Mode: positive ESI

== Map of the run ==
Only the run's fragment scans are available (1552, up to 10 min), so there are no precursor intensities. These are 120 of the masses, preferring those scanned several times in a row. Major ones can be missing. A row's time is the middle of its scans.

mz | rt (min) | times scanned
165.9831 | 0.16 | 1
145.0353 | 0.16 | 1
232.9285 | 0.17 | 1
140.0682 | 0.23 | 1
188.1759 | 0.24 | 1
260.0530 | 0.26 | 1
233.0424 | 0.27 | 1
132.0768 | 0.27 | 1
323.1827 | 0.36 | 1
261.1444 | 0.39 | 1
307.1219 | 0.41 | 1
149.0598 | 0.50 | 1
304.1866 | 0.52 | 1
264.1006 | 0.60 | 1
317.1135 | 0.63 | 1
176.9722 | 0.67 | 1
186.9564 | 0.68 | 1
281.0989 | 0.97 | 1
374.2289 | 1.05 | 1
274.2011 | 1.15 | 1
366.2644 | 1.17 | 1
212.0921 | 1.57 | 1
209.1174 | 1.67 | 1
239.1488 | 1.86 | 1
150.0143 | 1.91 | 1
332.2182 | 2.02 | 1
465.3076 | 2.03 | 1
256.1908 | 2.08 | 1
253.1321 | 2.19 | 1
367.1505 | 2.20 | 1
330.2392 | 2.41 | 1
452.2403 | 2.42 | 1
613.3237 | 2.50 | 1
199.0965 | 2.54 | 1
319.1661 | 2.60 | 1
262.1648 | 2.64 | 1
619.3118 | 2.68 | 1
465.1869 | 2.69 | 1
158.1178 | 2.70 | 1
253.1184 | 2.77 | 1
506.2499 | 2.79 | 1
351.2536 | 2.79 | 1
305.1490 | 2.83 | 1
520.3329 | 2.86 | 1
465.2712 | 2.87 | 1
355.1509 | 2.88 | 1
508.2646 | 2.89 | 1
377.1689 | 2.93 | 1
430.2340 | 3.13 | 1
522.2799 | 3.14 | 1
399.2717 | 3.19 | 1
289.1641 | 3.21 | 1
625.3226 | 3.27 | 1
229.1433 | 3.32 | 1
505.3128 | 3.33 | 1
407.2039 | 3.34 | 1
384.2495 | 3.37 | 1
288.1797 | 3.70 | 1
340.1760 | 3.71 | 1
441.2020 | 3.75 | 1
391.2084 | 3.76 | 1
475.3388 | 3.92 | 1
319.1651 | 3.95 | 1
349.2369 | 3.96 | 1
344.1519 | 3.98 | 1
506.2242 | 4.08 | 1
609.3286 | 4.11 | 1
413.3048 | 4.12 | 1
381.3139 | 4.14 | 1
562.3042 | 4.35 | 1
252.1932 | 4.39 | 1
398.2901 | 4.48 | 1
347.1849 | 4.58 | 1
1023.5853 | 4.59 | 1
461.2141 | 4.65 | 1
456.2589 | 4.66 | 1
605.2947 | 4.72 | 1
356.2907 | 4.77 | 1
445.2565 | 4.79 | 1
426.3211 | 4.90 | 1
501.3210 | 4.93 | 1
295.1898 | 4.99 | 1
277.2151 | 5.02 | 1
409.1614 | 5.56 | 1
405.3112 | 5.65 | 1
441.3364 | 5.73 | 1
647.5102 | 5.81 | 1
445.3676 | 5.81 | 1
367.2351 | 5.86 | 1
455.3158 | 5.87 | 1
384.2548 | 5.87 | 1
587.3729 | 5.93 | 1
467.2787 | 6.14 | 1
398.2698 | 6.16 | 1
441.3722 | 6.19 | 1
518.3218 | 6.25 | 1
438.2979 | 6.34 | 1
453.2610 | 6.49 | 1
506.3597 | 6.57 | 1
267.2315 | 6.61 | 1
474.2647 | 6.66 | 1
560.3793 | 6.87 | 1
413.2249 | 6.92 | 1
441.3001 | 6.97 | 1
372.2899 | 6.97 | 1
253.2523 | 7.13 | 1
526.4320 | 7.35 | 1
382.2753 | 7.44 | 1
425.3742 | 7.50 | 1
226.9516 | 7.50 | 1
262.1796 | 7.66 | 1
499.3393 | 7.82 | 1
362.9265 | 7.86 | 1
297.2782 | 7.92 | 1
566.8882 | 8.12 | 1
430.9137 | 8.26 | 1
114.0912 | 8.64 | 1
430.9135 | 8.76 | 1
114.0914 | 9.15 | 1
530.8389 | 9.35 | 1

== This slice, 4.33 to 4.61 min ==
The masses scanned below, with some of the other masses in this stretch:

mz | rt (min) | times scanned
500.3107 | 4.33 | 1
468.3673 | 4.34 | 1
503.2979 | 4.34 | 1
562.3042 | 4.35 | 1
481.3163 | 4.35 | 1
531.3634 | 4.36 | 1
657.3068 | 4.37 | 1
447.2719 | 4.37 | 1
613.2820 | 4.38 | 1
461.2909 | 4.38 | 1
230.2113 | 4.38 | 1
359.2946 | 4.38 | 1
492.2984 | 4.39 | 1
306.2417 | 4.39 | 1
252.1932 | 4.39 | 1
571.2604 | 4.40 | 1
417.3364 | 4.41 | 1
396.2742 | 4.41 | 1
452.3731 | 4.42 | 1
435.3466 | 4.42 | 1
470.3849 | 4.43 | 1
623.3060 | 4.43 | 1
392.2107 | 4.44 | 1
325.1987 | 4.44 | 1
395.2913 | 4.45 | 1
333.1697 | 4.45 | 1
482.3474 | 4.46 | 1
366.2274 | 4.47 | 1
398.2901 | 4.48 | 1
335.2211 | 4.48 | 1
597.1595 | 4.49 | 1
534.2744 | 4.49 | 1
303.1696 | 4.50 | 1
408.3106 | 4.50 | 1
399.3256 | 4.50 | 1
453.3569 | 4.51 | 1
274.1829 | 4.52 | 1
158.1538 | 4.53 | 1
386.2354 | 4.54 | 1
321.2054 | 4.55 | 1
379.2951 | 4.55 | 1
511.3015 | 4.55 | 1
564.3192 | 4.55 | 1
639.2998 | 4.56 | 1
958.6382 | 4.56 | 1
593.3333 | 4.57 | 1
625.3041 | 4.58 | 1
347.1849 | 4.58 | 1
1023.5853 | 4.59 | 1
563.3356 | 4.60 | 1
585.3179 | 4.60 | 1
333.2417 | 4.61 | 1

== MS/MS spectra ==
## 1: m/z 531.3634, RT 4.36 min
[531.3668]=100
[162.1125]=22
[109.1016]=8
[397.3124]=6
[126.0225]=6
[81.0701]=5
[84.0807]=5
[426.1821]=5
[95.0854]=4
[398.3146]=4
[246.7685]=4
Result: Low-mass fragments fit 162.1125 C7H16NO3+, 109.1016 C8H13+, 95.0854 C7H11+, 84.0807 C5H10N+, 81.0701 C6H9+.

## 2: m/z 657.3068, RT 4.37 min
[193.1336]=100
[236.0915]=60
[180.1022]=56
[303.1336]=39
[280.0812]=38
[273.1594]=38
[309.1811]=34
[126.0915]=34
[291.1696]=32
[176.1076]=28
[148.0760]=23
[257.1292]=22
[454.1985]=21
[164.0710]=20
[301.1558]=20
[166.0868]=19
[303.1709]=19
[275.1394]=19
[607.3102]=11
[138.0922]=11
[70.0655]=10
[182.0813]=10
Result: Low-mass fragments fit 166.0868 C9H12NO2+, 138.0922 C8H12NO+, 126.0915 C7H12NO+, 70.0655 C4H8N+.

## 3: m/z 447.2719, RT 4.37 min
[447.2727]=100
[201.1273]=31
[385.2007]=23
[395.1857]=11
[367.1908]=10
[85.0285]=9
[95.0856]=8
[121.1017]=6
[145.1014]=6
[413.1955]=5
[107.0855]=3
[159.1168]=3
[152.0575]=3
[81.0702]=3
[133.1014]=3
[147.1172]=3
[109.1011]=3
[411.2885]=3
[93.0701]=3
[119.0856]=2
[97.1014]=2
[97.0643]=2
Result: Ion formula probably C24H40NaO6+. A better scan would help confirm this.
Annotated peaks: 81.0702 C6H9+; 85.0285 C4H5O2+; 93.0701 C7H9+; 95.0856 C7H11+; 97.0643 C6H9O+; 97.1014 C7H13+; 107.0855 C8H11+; 109.1011 C8H13+; 119.0856 C9H11+; 121.1017 C9H13+; 133.1014 C10H13+; 145.1014 C11H13+; 147.1172 C11H15+; 159.1168 C12H15+; 201.1273 C14H17O+; 447.2727 C24H40NaO6+ precursor

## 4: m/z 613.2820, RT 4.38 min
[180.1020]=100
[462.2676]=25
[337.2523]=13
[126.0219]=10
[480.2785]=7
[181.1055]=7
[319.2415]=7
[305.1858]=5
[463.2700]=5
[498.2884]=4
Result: [M+NH4]+ of C26H45NO10S2; a weak lead is 3-Sulfocholyltaurine, CC(CCC(=O)NCCS(=O)(=O)O)C1CCC2C3C(O)CC4CC(OS(=O)(=O)O)CCC4(C)C3CC(O)C12C or something close to it. Likely class: Steroids and steroid derivatives.
Chance of each structure for C26H45NO10S2 [M+NH4]+: 3-Sulfocholyltaurine, CC(CCC(=O)NCCS(=O)(=O)O)C1CCC2C3C(O)CC4CC(OS(=O)(=O)O)CCC4(C)C3CC(O)C12C 0.13; CC(CCC(=O)NCCS(=O)(=O)O)C1CCC2C3C(OS(=O)(=O)O)CC4CC(O)CCC4(C)C3CC(O)C12C 0.06; CC(CCC(=O)NCCS(=O)(=O)O)C1CCC2C3C(OS(=O)(=O)O)C(O)C4CC(O)CCC4(C)C3CCC12C 0.04; none of these 0.77
Annotated peaks: 126.0219 C2H8NO3S+; 180.1020 C10H14NO2+; 305.1858 C17H25N2O3+

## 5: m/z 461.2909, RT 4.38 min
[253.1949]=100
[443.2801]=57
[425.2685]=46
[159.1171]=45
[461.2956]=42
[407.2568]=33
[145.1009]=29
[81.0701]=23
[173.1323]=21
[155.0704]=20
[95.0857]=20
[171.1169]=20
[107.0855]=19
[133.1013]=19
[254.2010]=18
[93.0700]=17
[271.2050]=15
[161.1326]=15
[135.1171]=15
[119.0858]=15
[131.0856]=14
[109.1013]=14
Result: The ion is C27H41O6+. Likely class: Steroids and steroid derivatives.
Annotated peaks: 81.0701 C6H9+; 93.0700 C7H9+; 95.0857 C7H11+; 107.0855 C8H11+; 109.1013 C8H13+; 119.0858 C9H11+; 131.0856 C10H11+; 133.1013 C10H13+; 135.1171 C10H15+; 145.1009 C11H13+; 155.0704 C8H11O3+; 159.1171 C12H15+; 161.1326 C12H17+; 171.1169 C13H15+; 173.1323 C13H17+; 253.1949 C19H25+; 271.2050 C19H27O+; 407.2568 C27H35O3+ (3 H2O lost); 425.2685 C27H37O4+ (2 H2O lost); 443.2801 C27H39O5+ (H2O lost); 461.2956 C27H41O6+ precursor

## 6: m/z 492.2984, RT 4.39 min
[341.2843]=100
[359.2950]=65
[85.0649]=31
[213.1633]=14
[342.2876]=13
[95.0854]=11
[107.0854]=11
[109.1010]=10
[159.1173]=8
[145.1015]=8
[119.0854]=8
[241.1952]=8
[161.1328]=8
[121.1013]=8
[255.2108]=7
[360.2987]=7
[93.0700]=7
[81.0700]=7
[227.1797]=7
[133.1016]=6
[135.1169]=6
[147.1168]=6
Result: Likely formula C24H42O7S ([M+NH4]+, ion C24H46NO7S+).

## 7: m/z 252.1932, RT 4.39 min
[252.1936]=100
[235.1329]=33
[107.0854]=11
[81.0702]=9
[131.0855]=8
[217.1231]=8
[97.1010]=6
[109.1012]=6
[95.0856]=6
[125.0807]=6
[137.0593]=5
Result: The ion is C13H27NNaO2+. Another ion of the same compound would help confirm this.

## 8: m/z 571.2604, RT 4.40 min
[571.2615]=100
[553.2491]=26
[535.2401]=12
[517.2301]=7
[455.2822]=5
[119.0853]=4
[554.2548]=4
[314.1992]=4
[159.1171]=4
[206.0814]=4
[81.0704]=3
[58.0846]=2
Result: Mass differences fit H2O to 553.2491, 2 H2O to 535.2401, 3 H2O to 517.2301. Low-mass fragments fit 159.1171 C12H15+, 119.0853 C9H11+, 81.0704 C6H9+. Ranked ion formulas (unconfirmed): C37H35N2O4+ 0.23.

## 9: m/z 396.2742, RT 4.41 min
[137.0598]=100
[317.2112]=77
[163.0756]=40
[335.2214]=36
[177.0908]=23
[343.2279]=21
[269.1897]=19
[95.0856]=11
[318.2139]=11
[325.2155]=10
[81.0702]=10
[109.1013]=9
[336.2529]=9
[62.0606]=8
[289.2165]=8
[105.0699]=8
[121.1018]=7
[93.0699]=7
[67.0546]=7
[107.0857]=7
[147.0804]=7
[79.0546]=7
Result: Likely formula C22H34O5 ([M+NH4]+, ion C22H38NO5+).
Annotated peaks: 67.0546 C5H7+; 79.0546 C6H7+; 81.0702 C6H9+; 93.0699 C7H9+; 95.0856 C7H11+; 105.0699 C8H9+; 107.0857 C8H11+; 109.1013 C8H13+; 121.1018 C9H13+; 137.0598 C8H9O2+; 147.0804 C10H11O+; 163.0756 C10H11O2+; 177.0908 C11H13O2+; 269.1897 C19H25O+; 289.2165 C19H29O2+; 317.2112 C20H29O3+; 325.2155 C22H29O2+; 335.2214 C20H31O4+ (C2H7NO lost); 336.2529 C20H34NO3+ (C2H4O2 lost); 343.2279 C22H31O3+ (2 H2O + NH3 lost)

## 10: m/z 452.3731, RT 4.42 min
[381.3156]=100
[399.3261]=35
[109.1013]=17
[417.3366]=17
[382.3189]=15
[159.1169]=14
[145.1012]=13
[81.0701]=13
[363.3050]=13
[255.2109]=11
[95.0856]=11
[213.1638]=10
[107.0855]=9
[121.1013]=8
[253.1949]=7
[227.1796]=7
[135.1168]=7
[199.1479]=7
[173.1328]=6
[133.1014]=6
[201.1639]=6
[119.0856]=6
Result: Likely formula C27H46O4 ([M+NH4]+, ion C27H50NO4+). Likely class: Steroids and steroid derivatives.
Chance of each structure for C27H46O4 [M+NH4]+: 3alpha,7alpha,12alpha-trihydroxy-5beta-cholestan-26-al, CC(C=O)CCCC(C)C1CCC2C3C(O)CC4CC(O)CCC4(C)C3CC(O)C12C 0.12; 5-Cholestene-3beta,7alpha,12alpha,25-tetrol, CC(CCCC(C)(C)O)C1CCC2C3C(O)C=C4CC(O)CCC4(C)C3CC(O)C12C 0.04; CC(CCC(O)C(C)(C)O)C1CCC2C3C(O)CC4CC(=O)CCC4(C)C3CCC12C 0.03; none of these 0.81
Annotated peaks: 81.0701 C6H9+; 95.0856 C7H11+; 107.0855 C8H11+; 109.1013 C8H13+; 119.0856 C9H11+; 121.1013 C9H13+; 133.1014 C10H13+; 135.1168 C10H15+; 145.1012 C11H13+; 159.1169 C12H15+; 173.1328 C13H17+; 199.1479 C15H19+; 201.1639 C15H21+; 213.1638 C16H21+; 227.1796 C17H23+; 363.3050 C27H39+; 381.3156 C27H41O+; 399.3261 C27H43O2+ (2 H2O + NH3 lost); 417.3366 C27H45O3+ (H2O + NH3 lost)

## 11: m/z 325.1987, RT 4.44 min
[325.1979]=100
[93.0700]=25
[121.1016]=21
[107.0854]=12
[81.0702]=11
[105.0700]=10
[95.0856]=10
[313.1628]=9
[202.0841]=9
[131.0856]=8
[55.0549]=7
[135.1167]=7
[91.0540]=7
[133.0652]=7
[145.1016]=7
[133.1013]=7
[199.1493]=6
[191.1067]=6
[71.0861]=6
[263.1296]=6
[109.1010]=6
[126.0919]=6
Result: Likely formula C16H30O5 ([M+Na]+, ion C16H30NaO5+). Another ion of the same compound would help confirm this.
Annotated peaks: 55.0549 C4H7+; 71.0861 C5H11+; 81.0702 C6H9+; 91.0540 C7H7+; 93.0700 C7H9+; 95.0856 C7H11+; 105.0700 C8H9+; 107.0854 C8H11+; 109.1010 C8H13+; 121.1016 C9H13+; 131.0856 C10H11+; 133.0652 C9H9O+; 133.1013 C10H13+; 135.1167 C10H15+; 145.1016 C11H13+; 325.1979 C16H30NaO5+ precursor

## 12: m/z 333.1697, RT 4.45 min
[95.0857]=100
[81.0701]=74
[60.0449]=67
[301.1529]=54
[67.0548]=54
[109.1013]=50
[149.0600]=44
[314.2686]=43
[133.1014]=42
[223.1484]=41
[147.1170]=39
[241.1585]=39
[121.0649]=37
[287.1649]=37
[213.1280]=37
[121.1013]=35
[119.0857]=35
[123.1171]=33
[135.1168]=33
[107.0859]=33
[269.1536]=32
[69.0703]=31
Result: Likely formula C19H24O5 ([M+H]+, ion C19H25O5+).
Chance of each structure for C19H24O5 [M+H]+: Gibberellin A4, C=C1CC23CC1CCC2C12CCC(O)C(C)(C(=O)O1)C2C3C(=O)O 0.09; CC12CCCC3(COC1=O)C2C(C(=O)O)C12CC(=O)C(CCC13)C2 0.04; none of these 0.87
Annotated peaks: 67.0548 C5H7+; 69.0703 C5H9+; 81.0701 C6H9+; 95.0857 C7H11+; 107.0859 C8H11+; 109.1013 C8H13+; 119.0857 C9H11+; 121.0649 C8H9O+; 121.1013 C9H13+; 123.1171 C9H15+; 133.1014 C10H13+; 135.1168 C10H15+; 147.1170 C11H15+; 149.0600 C9H9O2+; 213.1280 C15H17O+; 223.1484 C17H19+; 241.1585 C17H21O+ (C2H4O4 lost); 269.1536 C18H21O2+ (CH2O2 + H2O lost); 287.1649 C18H23O3+ (CH2O2 lost)

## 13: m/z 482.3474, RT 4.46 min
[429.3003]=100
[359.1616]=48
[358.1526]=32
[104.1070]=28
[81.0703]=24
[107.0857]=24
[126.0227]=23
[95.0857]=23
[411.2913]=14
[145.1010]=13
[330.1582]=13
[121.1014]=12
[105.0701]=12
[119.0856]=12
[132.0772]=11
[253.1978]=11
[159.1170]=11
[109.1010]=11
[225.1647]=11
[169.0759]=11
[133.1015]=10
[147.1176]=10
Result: Ion formula probably C27H48NO6+. Likely class: Steroids and steroid derivatives. A better scan would help confirm this.
Annotated peaks: 81.0703 C6H9+; 95.0857 C7H11+; 105.0701 C8H9+; 107.0857 C8H11+; 109.1010 C8H13+; 119.0856 C9H11+; 121.1014 C9H13+; 133.1015 C10H13+; 145.1010 C11H13+; 147.1176 C11H15+; 159.1170 C12H15+; 225.1647 C17H21+; 411.2913 C27H39O3+; 429.3003 C27H41O4+ (2 H2O + NH3 lost)

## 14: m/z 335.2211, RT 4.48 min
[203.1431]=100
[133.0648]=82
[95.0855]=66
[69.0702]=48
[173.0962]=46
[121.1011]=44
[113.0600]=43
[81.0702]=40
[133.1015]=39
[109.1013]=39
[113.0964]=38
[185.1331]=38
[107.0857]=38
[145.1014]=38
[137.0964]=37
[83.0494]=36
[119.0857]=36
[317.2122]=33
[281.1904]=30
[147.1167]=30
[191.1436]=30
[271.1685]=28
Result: The ion is C20H31O4+.
Annotated peaks: 69.0702 C5H9+; 81.0702 C6H9+; 83.0494 C5H7O+; 95.0855 C7H11+; 107.0857 C8H11+; 109.1013 C8H13+; 113.0600 C6H9O2+; 113.0964 C7H13O+; 119.0857 C9H11+; 121.1011 C9H13+; 133.0648 C9H9O+; 133.1015 C10H13+; 137.0964 C9H13O+; 145.1014 C11H13+; 147.1167 C11H15+; 173.0962 C12H13O+; 185.1331 C14H17+; 191.1436 C13H19O+; 203.1431 C14H19O+; 271.1685 C18H23O2+; 281.1904 C20H25O+ (3 H2O lost); 317.2122 C20H29O3+ (H2O lost)

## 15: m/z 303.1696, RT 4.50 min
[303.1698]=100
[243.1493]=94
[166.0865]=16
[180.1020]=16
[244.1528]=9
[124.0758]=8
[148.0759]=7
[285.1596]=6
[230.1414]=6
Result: [M+H]+ of C17H22N2O3; a weak lead is CCC1=C(C)C(=O)NC1=Cc1[nH]c(C)c(CCC(=O)O)c1C or something close to it. Likely class: Tetrapyrroles and derivatives.
Chance of each structure for C17H22N2O3 [M+H]+: CCC1=C(C)C(=O)NC1=Cc1[nH]c(C)c(CCC(=O)O)c1C 0.29; CCC1=C(CC)C(=Cc2[nH]cc(CCC(=O)O)c2C)NC1=O 0.05; CCC1=C(C)C(=O)NC1=Cc1cc(C)c(CCCC(=O)O)[nH]1 0.04; none of these 0.62
Annotated peaks: 124.0758 C7H10NO+; 148.0759 C9H10NO+; 166.0865 C9H12NO2+; 180.1020 C10H14NO2+; 243.1493 C15H19N2O+ (C2H4O2 lost); 285.1596 C17H21N2O2+ (H2O lost); 303.1698 C17H23N2O3+ precursor

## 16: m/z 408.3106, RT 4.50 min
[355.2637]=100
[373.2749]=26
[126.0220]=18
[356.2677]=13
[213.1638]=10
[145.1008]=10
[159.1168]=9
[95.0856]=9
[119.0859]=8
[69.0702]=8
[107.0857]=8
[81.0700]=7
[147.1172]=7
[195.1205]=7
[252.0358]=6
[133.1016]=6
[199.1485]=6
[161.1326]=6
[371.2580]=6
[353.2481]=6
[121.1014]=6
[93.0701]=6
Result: [M+NH4]+ of C24H38O4; a weak lead is 7alpha-hydroxy-3-oxo-5beta-cholan-24-oate, CC(CCC(=O)O)C1CCC2C3C(O)CC4CC(=O)CCC4(C)C3CCC12C or something close to it. Likely class: Steroids and steroid derivatives.
Annotated peaks: 69.0702 C5H9+; 81.0700 C6H9+; 93.0701 C7H9+; 95.0856 C7H11+; 107.0857 C8H11+; 119.0859 C9H11+; 121.1014 C9H13+; 133.1016 C10H13+; 145.1008 C11H13+; 147.1172 C11H15+; 159.1168 C12H15+; 161.1326 C12H17+; 199.1485 C15H19+; 213.1638 C16H21+; 355.2637 C24H35O2+ (2 H2O + NH3 lost); 373.2749 C24H37O3+ (H2O + NH3 lost)

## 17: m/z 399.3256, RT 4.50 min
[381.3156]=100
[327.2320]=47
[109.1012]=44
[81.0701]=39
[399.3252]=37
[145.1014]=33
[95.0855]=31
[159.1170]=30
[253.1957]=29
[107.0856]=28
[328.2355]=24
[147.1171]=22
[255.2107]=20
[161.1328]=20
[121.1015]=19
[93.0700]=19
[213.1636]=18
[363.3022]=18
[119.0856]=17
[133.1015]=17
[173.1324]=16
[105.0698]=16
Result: Mass differences fit H2O to 381.3156. Low-mass fragments fit 173.1324 C13H17+, 161.1328 C12H17+, 159.1170 C12H15+, 147.1171 C11H15+, 145.1014 C11H13+, 133.1015 C10H13+, 121.1015 C9H13+, 119.0856 C9H11+, 109.1012 C8H13+, 107.0856 C8H11+, 105.0698 C8H9+, 95.0855 C7H11+, 93.0700 C7H9+, 81.0701 C6H9+.

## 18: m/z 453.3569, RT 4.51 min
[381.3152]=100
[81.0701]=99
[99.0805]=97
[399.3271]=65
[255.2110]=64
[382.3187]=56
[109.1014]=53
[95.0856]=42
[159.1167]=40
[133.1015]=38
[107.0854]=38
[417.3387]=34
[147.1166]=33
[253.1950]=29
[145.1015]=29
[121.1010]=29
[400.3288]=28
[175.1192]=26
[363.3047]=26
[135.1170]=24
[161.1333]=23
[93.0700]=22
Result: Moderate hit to 5beta-Bufol, CC(CCCC(C)(O)CO)C1CCC2C3C(O)CC4CC(O)CCC4(C)C3CC(O)C12C; C27H48O5 as [M+H]+. The formula is firmer than the structure. (Lipids and lipid-like molecules > Steroids and steroid derivatives).
Annotated peaks: 95.0856 C7H11+; 107.0854 C8H11+; 109.1014 C8H13+; 121.1010 C9H13+; 133.1015 C10H13+; 135.1170 C10H15+; 145.1015 C11H13+; 147.1166 C11H15+; 159.1167 C12H15+; 161.1333 C12H17+; 363.3047 C27H39+; 381.3152 C27H41O+; 399.3271 C27H43O2+ (3 H2O lost)

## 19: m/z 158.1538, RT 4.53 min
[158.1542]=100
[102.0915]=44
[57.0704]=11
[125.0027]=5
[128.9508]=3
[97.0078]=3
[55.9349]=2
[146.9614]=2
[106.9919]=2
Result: Likely formula C9H19NO ([M+H]+, ion C9H20NO+).
Chance of each structure for C9H19NO [M+H]+: 3-methyl-N-(2-methylpropyl)butanamide, CC(C)CNC(=O)CC(C)C 0.06; N-(2-methylpropyl)pentanamide, CCCCC(=O)NCC(C)C 0.06; N,N-dibutylformamide, CCCCN(C=O)CCCC 0.05; none of these 0.83
Annotated peaks: 57.0704 C4H9+; 102.0915 C5H12NO+ (C4H8 lost); 158.1542 C9H20NO+ precursor

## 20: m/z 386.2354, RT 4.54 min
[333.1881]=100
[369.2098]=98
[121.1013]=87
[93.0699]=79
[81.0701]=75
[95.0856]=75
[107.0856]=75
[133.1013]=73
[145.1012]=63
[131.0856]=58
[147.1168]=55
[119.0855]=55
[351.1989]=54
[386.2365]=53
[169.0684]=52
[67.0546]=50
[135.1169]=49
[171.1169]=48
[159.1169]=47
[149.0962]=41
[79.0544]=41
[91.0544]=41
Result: The ion is C20H36NO4S+.
Annotated peaks: 67.0546 C5H7+; 79.0544 C6H7+; 81.0701 C6H9+; 91.0544 C7H7+; 93.0699 C7H9+; 95.0856 C7H11+; 107.0856 C8H11+; 119.0855 C9H11+; 121.1013 C9H13+; 131.0856 C10H11+; 133.1013 C10H13+; 135.1169 C10H15+; 145.1012 C11H13+; 147.1168 C11H15+; 149.0962 C10H13O+; 159.1169 C12H15+; 169.0684 C9H13OS+; 171.1169 C13H15+; 333.1881 C20H29O2S+ (2 H2O + NH3 lost); 351.1989 C20H31O3S+ (H2O + NH3 lost); 369.2098 C20H33O4S+ (NH3 lost); 386.2365 C20H36NO4S+ precursor

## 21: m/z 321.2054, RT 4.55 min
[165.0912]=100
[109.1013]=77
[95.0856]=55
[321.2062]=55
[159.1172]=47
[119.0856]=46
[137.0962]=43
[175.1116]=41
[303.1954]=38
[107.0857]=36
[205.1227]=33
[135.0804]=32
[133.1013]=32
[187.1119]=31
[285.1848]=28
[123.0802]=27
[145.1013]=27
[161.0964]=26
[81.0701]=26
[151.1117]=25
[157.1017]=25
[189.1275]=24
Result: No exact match. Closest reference: a known compound, CC1CCC2(CO)C(C(=O)O)=CCCC2C1(C)CCC(CO)CCO ([M+H-2H2O]+ 319.2268), shifted by +1.9793 (+O -CH2). Ion formula C19H29O4+. The scaffold is a hypothesis.
Annotated peaks: 81.0701 C6H9+; 95.0856 C7H11+; 107.0857 C8H11+; 109.1013 C8H13+; 119.0856 C9H11+; 123.0802 C8H11O+; 133.1013 C10H13+; 135.0804 C9H11O+; 137.0962 C9H13O+; 145.1013 C11H13+; 151.1117 C10H15O+; 157.1017 C12H13+; 159.1172 C12H15+; 161.0964 C11H13O+; 175.1116 C12H15O+; 187.1119 C13H15O+; 189.1275 C13H17O+; 205.1227 C13H17O2+; 285.1848 C19H25O2+ (2 H2O lost); 303.1954 C19H27O3+ (H2O lost); 321.2062 C19H29O4+ precursor

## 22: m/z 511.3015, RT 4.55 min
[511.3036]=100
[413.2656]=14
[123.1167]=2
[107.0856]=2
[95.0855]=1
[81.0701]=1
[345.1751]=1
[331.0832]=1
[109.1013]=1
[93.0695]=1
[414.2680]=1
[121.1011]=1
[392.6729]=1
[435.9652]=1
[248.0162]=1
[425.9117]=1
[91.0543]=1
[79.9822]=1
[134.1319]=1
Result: Likely formula C29H44O6 ([M+Na]+, ion C29H44NaO6+).
Annotated peaks: 81.0701 C6H9+; 91.0543 C7H7+; 93.0695 C7H9+; 95.0855 C7H11+; 107.0856 C8H11+; 109.1013 C8H13+; 121.1011 C9H13+; 123.1167 C9H15+; 413.2656 C24H38NaO4+ (C5H6O2 lost); 511.3036 C29H44NaO6+ precursor

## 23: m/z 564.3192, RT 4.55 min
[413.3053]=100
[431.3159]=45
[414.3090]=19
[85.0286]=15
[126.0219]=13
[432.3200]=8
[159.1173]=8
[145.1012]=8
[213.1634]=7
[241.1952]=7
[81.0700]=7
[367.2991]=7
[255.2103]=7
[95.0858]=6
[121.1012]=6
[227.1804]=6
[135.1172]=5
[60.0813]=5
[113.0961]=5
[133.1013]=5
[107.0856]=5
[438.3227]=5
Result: Likely formula C27H46O9S ([M+NH4]+, ion C27H50NO9S+).

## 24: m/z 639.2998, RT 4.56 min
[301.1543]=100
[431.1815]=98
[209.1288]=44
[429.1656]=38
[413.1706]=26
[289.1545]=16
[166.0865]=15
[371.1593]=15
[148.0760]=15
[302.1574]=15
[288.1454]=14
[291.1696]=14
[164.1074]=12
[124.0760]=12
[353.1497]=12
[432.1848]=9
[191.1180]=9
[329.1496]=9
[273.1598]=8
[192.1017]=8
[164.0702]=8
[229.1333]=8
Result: Low-mass fragments fit 164.1074 C10H14NO+, 124.0760 C7H10NO+.

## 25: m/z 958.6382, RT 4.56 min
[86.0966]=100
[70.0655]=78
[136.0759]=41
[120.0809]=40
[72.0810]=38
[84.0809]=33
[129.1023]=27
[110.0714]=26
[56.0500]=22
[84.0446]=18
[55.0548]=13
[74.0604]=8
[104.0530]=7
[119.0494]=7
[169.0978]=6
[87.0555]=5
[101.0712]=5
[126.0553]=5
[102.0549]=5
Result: Low-mass fragments fit 136.0759 C8H10NO+, 129.1023 C6H13N2O+, 120.0809 C8H10N+, 110.0714 C5H8N3+, 86.0966 C5H12N+, 84.0809 C5H10N+, 84.0446 C4H6NO+, 74.0604 C3H8NO+, 72.0810 C4H10N+, 70.0655 C4H8N+, 56.0500 C3H6N+, 55.0548 C4H7+.

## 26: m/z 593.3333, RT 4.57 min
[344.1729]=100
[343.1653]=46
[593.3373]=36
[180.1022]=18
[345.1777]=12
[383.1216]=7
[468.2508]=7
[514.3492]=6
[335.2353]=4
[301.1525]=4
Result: Likely formula C33H44N4O6 ([M+H]+, ion C33H45N4O6+). Likely class: Tetrapyrroles and derivatives.
Chance of each structure for C33H44N4O6 [M+H]+: CCC1=C(C)C(Cc2[nH]c(C=C3N=C(CC4NC(=O)C(C)C4CC)C(C)=C3CCC(=O)O)c(CCC(=O)O)c2C)NC1=O (in silico) 0.16; none of these 0.84
Annotated peaks: 180.1022 C10H14NO2+; 343.1653 C19H23N2O4+; 344.1729 C19H24N2O4+•; 468.2508 C26H34N3O5+; 593.3373 C33H45N4O6+ precursor

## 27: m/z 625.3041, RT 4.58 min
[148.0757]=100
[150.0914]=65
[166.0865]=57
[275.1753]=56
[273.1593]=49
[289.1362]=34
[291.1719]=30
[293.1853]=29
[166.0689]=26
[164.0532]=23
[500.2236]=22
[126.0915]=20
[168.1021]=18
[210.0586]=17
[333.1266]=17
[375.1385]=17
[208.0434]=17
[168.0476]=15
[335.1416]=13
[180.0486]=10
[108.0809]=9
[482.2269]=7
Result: Likely formula C33H44N4O6S ([M+H]+, ion C33H45N4O6S+). Likely class: Tetrapyrroles and derivatives.
Annotated peaks: 108.0809 C7H10N+; 126.0915 C7H12NO+; 148.0757 C9H10NO+; 150.0914 C9H12NO+; 164.0532 C9H10NS+; 166.0689 C9H12NS+; 166.0865 C9H12NO2+; 168.0476 C8H10NOS+; 168.1021 C9H14NO2+; 180.0486 C9H10NOS+; 208.0434 C10H10NO2S+; 210.0586 C10H12NO2S+; 273.1593 C16H21N2O2+; 275.1753 C16H23N2O2+; 289.1362 C16H21N2OS+; 291.1719 C16H23N2O3+; 293.1853 C16H25N2O3+; 335.1416 C17H23N2O3S+; 375.1385 C19H23N2O4S+

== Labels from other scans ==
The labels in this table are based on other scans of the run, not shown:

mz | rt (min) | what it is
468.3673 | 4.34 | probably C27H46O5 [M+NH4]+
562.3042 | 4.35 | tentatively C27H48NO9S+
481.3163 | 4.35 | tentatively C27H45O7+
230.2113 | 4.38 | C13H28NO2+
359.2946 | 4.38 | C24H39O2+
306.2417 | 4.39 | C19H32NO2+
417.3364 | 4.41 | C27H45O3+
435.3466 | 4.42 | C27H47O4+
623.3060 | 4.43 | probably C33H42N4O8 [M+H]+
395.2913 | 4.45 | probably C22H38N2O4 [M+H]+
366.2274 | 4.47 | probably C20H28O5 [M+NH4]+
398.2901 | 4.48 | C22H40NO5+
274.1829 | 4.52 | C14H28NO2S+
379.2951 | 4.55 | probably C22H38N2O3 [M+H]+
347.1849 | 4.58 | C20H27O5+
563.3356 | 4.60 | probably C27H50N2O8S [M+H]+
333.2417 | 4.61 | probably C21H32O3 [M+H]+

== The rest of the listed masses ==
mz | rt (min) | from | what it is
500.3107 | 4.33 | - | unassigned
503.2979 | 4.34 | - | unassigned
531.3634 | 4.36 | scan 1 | unassigned
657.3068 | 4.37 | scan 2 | unassigned
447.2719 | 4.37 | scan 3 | tentatively C24H40NaO6+
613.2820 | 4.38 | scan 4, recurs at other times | tentatively 3-Sulfocholyltaurine or an isomer, C26H45NO10S2 [M+NH4]+ (perhaps background, or a peak's tail)
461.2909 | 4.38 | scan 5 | C27H41O6+
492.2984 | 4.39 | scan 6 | probably C24H42O7S [M+NH4]+
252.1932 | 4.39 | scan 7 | probably C13H27NNaO2+
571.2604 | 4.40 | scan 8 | unassigned
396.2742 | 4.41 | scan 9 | probably C22H34O5 [M+NH4]+
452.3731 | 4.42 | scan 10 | probably C27H46O4 [M+NH4]+
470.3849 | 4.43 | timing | probably [M+NH4]+ of the molecule that gives 453.3569 (tentatively 5beta-Bufol or an isomer)
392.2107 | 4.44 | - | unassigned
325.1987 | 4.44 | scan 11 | probably C16H30O5 [M+Na]+
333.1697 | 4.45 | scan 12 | probably C19H24O5 [M+H]+
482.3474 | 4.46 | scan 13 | tentatively C27H48NO6+
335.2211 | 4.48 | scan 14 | C20H31O4+
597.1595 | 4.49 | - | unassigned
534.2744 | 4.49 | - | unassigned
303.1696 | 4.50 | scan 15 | tentatively CCC1=C(C)C(=O)NC1=Cc1[nH]c(C)c(CCC(=O)O)c1C or an isomer, C17H22N2O3 [M+H]+
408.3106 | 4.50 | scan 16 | tentatively 7alpha-hydroxy-3-oxo-5beta-cholan-24-oate or an isomer, C24H38O4 [M+NH4]+
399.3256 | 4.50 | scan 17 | unassigned
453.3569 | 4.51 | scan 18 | tentatively 5beta-Bufol or an isomer, C27H48O5 [M+H]+
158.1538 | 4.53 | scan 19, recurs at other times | probably C9H19NO [M+H]+ (perhaps background, or a peak's tail)
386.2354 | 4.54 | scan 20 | C20H36NO4S+
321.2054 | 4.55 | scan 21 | C19H29O4+
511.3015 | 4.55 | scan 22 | probably C29H44O6 [M+Na]+
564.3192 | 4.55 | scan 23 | probably C27H46O9S [M+NH4]+
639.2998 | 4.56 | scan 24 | unassigned
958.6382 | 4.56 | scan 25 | unassigned
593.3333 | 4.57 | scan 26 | probably C33H44N4O6 [M+H]+
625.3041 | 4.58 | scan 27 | probably C33H44N4O6S [M+H]+
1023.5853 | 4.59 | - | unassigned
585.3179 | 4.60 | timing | probably [M+Na]+ of the molecule that gives 563.3356 (C27H50N2O8S)

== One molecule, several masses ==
- At 4.51 min, 2 masses probably come from one molecule, tentatively 5beta-Bufol or an isomer (C27H48O5): 453.3569 [M+H]+ and 470.3849 [M+NH4]+.
- At 4.60 min, 2 masses probably come from one molecule, C27H50N2O8S: 563.3356 [M+H]+ and 585.3179 [M+Na]+.